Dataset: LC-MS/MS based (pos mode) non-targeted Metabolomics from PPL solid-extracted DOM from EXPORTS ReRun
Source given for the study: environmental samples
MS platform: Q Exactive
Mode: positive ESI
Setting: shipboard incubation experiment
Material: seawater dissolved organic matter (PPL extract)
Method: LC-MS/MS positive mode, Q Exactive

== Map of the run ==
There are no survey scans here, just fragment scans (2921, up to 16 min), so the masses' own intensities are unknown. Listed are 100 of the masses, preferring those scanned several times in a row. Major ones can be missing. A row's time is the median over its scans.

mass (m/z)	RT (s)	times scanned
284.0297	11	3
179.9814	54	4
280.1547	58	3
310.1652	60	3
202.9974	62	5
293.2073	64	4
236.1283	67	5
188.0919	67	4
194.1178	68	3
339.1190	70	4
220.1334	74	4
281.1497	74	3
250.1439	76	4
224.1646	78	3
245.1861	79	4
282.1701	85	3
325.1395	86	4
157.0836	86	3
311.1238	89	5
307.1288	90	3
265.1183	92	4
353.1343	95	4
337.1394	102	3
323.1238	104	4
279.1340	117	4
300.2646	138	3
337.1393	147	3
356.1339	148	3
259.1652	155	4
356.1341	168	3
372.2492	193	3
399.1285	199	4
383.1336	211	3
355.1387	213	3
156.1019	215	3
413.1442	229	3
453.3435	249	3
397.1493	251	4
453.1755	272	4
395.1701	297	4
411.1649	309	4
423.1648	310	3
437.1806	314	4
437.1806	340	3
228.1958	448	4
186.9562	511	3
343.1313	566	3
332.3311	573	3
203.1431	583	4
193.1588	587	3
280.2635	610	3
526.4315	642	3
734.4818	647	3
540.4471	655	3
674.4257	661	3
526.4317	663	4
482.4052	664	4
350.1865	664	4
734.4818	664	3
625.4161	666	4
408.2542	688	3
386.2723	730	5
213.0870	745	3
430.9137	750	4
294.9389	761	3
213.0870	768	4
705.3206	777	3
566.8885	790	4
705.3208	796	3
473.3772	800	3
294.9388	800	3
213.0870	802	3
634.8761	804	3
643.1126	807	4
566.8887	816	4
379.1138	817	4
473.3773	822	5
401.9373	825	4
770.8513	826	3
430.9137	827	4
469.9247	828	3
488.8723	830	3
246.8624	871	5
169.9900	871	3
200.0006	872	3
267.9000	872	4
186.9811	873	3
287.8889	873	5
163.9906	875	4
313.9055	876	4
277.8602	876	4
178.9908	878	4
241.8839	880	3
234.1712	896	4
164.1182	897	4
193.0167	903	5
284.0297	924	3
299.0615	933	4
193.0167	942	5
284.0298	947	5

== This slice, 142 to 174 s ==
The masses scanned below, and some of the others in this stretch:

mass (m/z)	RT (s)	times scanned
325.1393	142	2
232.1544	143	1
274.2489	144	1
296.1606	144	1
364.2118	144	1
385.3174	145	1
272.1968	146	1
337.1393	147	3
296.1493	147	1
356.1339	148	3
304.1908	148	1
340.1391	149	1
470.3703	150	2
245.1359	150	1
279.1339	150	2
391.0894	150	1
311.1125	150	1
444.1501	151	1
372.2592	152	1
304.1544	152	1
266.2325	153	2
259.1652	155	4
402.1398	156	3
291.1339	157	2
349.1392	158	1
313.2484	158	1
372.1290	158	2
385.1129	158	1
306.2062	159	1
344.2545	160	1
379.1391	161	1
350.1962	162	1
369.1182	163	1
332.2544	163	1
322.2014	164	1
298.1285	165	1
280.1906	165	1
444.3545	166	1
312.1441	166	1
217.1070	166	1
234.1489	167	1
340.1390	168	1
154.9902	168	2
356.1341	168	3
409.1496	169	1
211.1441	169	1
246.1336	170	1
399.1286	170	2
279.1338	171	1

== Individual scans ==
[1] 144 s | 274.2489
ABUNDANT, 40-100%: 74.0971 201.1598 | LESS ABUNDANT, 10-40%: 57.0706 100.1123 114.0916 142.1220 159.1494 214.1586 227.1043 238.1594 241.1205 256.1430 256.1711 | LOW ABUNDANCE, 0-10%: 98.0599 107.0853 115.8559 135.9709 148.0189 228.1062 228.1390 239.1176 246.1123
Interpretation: Tentative composition C14H32N3O2+.
Peaks:
- 57.0706 C4H9+
- 74.0971 C4H12N+
- 98.0599 C5H8NO+
- 100.1123 C6H14N+
- 107.0853 C8H11+
- 114.0916 C6H12NO+
- 159.1494 C8H19N2O+
- 201.1598 C10H21N2O2+ (loss of C4H11N)

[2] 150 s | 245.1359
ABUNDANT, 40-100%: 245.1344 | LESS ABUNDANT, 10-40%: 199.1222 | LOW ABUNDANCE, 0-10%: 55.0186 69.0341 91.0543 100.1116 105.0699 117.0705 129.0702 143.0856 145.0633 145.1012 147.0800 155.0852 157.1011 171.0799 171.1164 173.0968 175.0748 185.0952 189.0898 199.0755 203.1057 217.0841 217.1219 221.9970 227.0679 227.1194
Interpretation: Fragments with one fitting formula: 145.1012 C11H13+, 143.0856 C11H11+, 129.0702 C10H9+, 117.0705 C9H9+, 105.0699 C8H9+, 91.0543 C7H7+. Often a marker: 91.0543 (benzyl or tropylium); isomers are possible.

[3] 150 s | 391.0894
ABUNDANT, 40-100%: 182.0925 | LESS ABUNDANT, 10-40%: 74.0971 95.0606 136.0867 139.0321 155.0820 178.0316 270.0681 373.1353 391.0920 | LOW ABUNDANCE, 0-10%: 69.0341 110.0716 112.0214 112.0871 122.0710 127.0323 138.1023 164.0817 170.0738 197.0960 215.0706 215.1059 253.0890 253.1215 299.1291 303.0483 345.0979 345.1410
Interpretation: Fragments with one fitting formula: 155.0820 C7H11N2O2+, 112.0871 C5H10N3+, 95.0606 C5H7N2+, 74.0971 C4H12N+, 69.0341 C4H5O+.

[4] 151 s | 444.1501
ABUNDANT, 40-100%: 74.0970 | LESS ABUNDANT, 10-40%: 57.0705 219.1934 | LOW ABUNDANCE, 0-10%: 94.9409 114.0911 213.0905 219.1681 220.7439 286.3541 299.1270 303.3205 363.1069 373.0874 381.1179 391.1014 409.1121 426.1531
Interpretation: Fragments with one fitting formula: 74.0970 C4H12N+, 57.0705 C4H9+.

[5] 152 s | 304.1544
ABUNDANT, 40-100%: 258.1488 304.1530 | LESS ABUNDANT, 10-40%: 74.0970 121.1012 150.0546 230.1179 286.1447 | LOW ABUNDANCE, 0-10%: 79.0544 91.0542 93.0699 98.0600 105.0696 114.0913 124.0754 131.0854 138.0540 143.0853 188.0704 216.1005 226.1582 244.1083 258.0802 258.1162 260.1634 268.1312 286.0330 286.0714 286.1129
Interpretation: Losses from the precursor: H2O to 286.1447, CH2O2 to 258.1488. Fragments with one fitting formula: 121.1012 C9H13+, 114.0913 C6H12NO+, 93.0699 C7H9+, 74.0970 C4H12N+.

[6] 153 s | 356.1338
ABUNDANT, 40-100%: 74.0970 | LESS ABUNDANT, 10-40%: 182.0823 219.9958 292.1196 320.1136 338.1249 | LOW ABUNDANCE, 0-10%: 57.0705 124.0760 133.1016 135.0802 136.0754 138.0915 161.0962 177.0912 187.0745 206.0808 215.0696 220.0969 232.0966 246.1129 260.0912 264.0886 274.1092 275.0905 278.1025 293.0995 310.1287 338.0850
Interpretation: Ion C16H22NO8+, likely [M+H]+ of C16H21NO8; structure open. This scan alone may not settle the call.
Peaks:
- 57.0705 C4H9+
- 74.0970 C4H12N+
- 124.0760 C7H10NO+
- 133.1016 C10H13+
- 135.0802 C9H11O+
- 136.0754 C8H10NO+
- 138.0915 C8H12NO+
- 161.0962 C11H13O+
- 177.0912 C11H13O2+
- 182.0823 C9H12NO3+
- 206.0808 C11H12NO3+
- 220.0969 C12H14NO3+
- 232.0966 C13H14NO3+
- 246.1129 C14H16NO3+
- 278.1025 C14H16NO5+ (loss of C2H6O3)
- 292.1196 C15H18NO5+ (loss of CH2O2 + H2O)
- 310.1287 C15H20NO6+ (loss of CH2O2)
- 320.1136 C16H18NO6+ (loss of 2 H2O)
- 338.1249 C16H20NO7+ (loss of H2O)

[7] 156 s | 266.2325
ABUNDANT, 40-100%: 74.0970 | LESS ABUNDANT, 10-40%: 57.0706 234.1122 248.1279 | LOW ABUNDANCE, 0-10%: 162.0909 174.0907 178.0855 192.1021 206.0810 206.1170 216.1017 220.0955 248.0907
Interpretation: Tentative composition C13H32NO4+. The call may need more than this one scan.
Peaks:
- 57.0706 C4H9+

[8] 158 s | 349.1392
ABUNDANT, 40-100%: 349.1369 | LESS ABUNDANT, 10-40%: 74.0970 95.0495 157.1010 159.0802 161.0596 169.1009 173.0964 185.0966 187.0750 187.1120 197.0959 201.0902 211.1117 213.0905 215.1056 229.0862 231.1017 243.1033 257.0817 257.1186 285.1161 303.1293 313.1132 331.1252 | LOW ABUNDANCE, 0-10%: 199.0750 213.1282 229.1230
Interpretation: Fragments with one fitting formula: 95.0495 C6H7O+, 74.0970 C4H12N+.

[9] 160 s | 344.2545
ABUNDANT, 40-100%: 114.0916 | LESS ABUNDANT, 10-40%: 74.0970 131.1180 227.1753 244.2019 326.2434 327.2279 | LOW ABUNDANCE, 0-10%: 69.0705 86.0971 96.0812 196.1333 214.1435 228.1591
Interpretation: Ion C17H34N3O4+, likely [M+H]+ of C17H33N3O4; structure open.
Peaks:
- 69.0705 C5H9+
- 74.0970 C4H12N+
- 86.0971 C5H12N+
- 96.0812 C6H10N+
- 114.0916 C6H12NO+
- 131.1180 C6H15N2O+
- 214.1435 C11H20NO3+
- 227.1753 C12H23N2O2+
- 228.1591 C12H22NO3+
- 244.2019 C12H26N3O2+
- 327.2279 C17H31N2O4+ (loss of NH3)

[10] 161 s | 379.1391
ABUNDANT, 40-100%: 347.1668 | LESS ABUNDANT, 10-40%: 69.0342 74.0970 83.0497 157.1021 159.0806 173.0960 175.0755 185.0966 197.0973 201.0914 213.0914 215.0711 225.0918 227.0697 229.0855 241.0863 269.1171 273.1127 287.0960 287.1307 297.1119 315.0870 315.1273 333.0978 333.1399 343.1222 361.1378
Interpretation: Losses from the precursor: C2H6O to 333.0978. Fragments with one fitting formula: 159.0806 C11H11O+, 83.0497 C5H7O+, 74.0970 C4H12N+.

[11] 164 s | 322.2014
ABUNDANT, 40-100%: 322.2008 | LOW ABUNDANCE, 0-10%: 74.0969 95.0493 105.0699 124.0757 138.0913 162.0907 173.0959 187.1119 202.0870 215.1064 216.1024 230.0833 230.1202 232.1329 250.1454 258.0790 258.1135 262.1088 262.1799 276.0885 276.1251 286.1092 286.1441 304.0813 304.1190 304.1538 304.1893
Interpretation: The ion is C18H28NO4+. This scan alone may not settle the call.

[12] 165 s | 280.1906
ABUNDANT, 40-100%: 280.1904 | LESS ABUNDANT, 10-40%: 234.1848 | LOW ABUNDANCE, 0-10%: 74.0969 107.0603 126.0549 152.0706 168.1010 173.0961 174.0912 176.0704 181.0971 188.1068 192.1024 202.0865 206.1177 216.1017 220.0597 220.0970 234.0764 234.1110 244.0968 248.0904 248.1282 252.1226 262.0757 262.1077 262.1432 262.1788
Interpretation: Tentative composition C16H26NO3+.

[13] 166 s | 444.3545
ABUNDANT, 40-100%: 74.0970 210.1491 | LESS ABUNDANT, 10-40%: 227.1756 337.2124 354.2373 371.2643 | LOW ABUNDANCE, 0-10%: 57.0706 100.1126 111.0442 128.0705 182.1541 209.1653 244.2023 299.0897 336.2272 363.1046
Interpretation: Fragments with one fitting formula: 100.1126 C6H14N+, 74.0970 C4H12N+.

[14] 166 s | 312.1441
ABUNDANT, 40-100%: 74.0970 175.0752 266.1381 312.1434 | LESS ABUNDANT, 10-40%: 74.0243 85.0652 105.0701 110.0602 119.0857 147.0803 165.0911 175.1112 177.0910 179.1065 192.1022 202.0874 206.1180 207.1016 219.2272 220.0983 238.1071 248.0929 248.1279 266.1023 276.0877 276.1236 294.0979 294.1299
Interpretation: Ion C15H22NO6+, likely [M+H]+ of C15H21NO6; structure open.
Peaks:
- 74.0243 C2H4NO2+
- 74.0970 C4H12N+
- 85.0652 C5H9O+
- 105.0701 C8H9+
- 110.0602 C6H8NO+
- 119.0857 C9H11+
- 147.0803 C10H11O+
- 165.0911 C10H13O2+
- 175.0752 C11H11O2+
- 175.1112 C12H15O+
- 177.0910 C11H13O2+
- 179.1065 C11H15O2+
- 192.1022 C11H14NO2+
- 202.0874 C12H12NO2+
- 206.1180 C12H16NO2+
- 207.1016 C12H15O3+
- 220.0983 C12H14NO3+ (loss of C3H8O3)
- 238.1071 C12H16NO4+ (loss of C3H6O2)
- 248.0929 C13H14NO4+
- 248.1279 C14H18NO3+ (loss of CH2O2 + H2O)
- 266.1023 C13H16NO5+ (loss of C2H6O)
- 276.1236 C15H18NO4+ (loss of 2 H2O)
- 312.1434 C15H22NO6+ (precursor)
Structure candidates for C15H21NO6 [M+H]+, most likely first:
- Domoic acid, CC(=CC=CC(C)C(=O)O)C1CNC(C(=O)O)C1CC(=O)O, p=40%
- other, p=60%

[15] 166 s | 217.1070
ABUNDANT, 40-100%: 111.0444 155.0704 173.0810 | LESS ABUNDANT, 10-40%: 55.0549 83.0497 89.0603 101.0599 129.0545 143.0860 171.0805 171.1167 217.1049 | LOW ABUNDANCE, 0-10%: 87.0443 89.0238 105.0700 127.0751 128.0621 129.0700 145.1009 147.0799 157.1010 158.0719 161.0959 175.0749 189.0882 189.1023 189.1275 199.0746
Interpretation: Ion C10H17O5+, likely [M+H]+ of C10H16O5; structure open.
Peaks:
- 55.0549 C4H7+
- 83.0497 C5H7O+
- 87.0443 C4H7O2+
- 89.0238 C3H5O3+
- 89.0603 C4H9O2+
- 101.0599 C5H9O2+
- 105.0700 C8H9+
- 111.0444 C6H7O2+
- 127.0751 C7H11O2+ (loss of C3H6O3)
- 129.0545 C6H9O3+ (loss of C4H8O2)
- 155.0704 C8H11O3+ (loss of C2H6O2)
- 173.0810 C8H13O4+ (loss of C2H4O)

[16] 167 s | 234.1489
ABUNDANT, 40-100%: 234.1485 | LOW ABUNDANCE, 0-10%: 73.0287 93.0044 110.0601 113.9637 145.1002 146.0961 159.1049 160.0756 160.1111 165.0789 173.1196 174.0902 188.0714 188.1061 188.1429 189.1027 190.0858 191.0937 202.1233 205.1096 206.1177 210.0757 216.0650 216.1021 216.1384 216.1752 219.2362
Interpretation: The ion is C14H20NO2+. This scan alone may not settle the call.
Peaks:
- 73.0287 C3H5O2+
- 110.0601 C6H8NO+
- 146.0961 C10H12N+ (loss of C4H8O2)
- 159.1049 C11H13N+•
- 160.0756 C10H10NO+ (loss of C4H10O)
- 165.0789 C9H11NO2+•
- 173.1196 C12H15N+•
- 190.0858 C11H12NO2+ (loss of C3H8)
- 191.0937 C11H13NO2+•
- 202.1233 C13H16NO+ (loss of CH4O)
- 205.1096 C12H15NO2+•
- 206.1177 C12H16NO2+ (loss of C2H4)
- 216.1384 C14H18NO+ (loss of H2O)
- 234.1485 C14H20NO2+ (precursor)

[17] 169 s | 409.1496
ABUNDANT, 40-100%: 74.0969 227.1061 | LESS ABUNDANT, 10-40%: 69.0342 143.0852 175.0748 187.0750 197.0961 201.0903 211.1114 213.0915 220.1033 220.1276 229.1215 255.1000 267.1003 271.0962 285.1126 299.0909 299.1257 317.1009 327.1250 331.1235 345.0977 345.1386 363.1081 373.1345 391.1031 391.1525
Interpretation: Tentative composition C20H25O9+.

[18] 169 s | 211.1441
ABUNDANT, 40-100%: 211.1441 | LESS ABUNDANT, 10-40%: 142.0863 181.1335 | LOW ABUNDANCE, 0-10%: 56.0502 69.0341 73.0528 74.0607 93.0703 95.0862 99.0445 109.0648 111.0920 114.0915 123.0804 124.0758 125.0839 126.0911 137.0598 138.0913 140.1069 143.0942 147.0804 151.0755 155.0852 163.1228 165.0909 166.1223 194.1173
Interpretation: Tentative composition C11H19N2O2+.
Peaks:
- 56.0502 C3H6N+
- 69.0341 C4H5O+
- 74.0607 C3H8NO+
- 93.0703 C7H9+
- 95.0862 C7H11+
- 99.0445 C5H7O2+
- 109.0648 C7H9O+
- 111.0920 C6H11N2+
- 114.0915 C6H12NO+ (loss of C5H7NO)
- 123.0804 C8H11O+ (loss of C3H8N2O)
- 124.0758 C7H10NO+ (loss of C4H9NO)
- 126.0911 C7H12NO+ (loss of C4H7NO)
- 137.0598 C8H9O2+ (loss of C3H10N2)
- 138.0913 C8H12NO+ (loss of C3H7NO)
- 140.1069 C8H14NO+ (loss of C3H5NO)
- 142.0863 C7H12NO2+ (loss of C4H7N)
- 147.0804 C10H11O+
- 151.0755 C9H11O2+ (loss of C2H8N2)
- 163.1228 C10H15N2+ (loss of CH4O2)
- 165.0909 C10H13O2+ (loss of CH6N2)
- 166.1223 C10H16NO+ (loss of CH3NO)
- 181.1335 C10H17N2O+ (loss of CH2O)
- 194.1173 C11H16NO2+ (loss of NH3)
- 211.1441 C11H19N2O2+ (precursor)

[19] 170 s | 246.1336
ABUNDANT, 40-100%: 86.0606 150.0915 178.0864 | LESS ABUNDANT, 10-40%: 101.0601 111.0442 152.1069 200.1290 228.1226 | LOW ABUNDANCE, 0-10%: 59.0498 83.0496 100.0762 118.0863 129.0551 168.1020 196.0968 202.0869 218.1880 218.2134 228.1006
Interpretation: Ion C11H20NO5+, likely [M+H]+ of C11H19NO5; structure open. Class: Carboxylic acids and derivatives.
Peaks:
- 59.0498 C3H7O+
- 86.0606 C4H8NO+
- 101.0601 C5H9O2+
- 111.0442 C6H7O2+
- 118.0863 C5H12NO2+
- 150.0915 C9H12NO+
- 152.1069 C9H14NO+ (loss of C2H6O4)
- 178.0864 C10H12NO2+
- 196.0968 C10H14NO3+
- 200.1290 C10H18NO3+ (loss of CH2O2)
Structure candidates for C11H19NO5 [M+H]+, most likely first:
- 6-[(4-methoxy-4-oxobutyl)amino]-6-oxohexanoic acid, COC(=O)CCCNC(=O)CCCCC(=O)O, p=17%
- other, p=83%

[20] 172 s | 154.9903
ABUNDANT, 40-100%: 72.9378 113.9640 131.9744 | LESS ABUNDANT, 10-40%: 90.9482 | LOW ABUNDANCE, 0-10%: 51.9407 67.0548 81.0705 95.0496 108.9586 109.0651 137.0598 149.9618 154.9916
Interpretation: Likely inorganic or metal-containing ion.

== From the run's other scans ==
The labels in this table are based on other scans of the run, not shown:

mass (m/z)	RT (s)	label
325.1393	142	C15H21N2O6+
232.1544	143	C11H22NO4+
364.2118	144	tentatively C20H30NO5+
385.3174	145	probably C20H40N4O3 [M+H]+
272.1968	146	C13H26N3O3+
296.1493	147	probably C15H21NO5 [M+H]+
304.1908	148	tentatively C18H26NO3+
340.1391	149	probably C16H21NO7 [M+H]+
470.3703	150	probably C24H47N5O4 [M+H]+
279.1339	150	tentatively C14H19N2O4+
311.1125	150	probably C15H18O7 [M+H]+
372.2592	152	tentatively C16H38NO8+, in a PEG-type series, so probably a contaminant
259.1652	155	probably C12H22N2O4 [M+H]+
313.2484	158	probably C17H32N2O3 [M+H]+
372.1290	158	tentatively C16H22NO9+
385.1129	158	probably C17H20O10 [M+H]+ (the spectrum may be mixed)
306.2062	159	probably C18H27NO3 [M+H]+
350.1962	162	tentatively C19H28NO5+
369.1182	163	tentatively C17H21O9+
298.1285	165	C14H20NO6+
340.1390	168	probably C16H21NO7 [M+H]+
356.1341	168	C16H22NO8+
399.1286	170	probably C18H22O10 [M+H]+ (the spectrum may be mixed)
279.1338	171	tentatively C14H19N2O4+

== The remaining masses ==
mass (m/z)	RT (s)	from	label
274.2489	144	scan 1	tentatively C14H32N3O2+
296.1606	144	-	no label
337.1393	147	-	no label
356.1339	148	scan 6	probably C16H21NO8 [M+H]+
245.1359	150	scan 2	no label
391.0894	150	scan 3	no label
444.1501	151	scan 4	no label
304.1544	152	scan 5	no label
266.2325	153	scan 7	tentatively C13H32NO4+
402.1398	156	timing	probably [M+NH4]+ of the molecule that gives 385.1129 (C17H20O10)
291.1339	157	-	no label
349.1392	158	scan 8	no label
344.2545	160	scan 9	probably C17H33N3O4 [M+H]+
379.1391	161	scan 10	no label
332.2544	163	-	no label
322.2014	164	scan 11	probably C18H28NO4+
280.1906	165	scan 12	tentatively C16H26NO3+
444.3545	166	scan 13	no label
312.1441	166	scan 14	probably C15H21NO6 [M+H]+
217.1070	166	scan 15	probably C10H16O5 [M+H]+
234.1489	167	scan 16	probably C14H20NO2+
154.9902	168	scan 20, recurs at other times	probably an inorganic or metal-containing ion (perhaps background, or a peak's tail)
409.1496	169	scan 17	tentatively C20H25O9+
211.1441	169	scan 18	tentatively C11H19N2O2+
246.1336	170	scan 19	probably C11H19NO5 [M+H]+

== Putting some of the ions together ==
- At 158 s, 2 masses probably come from one molecule, C17H20O10: 385.1129 [M+H]+ and 402.1398 [M+NH4]+.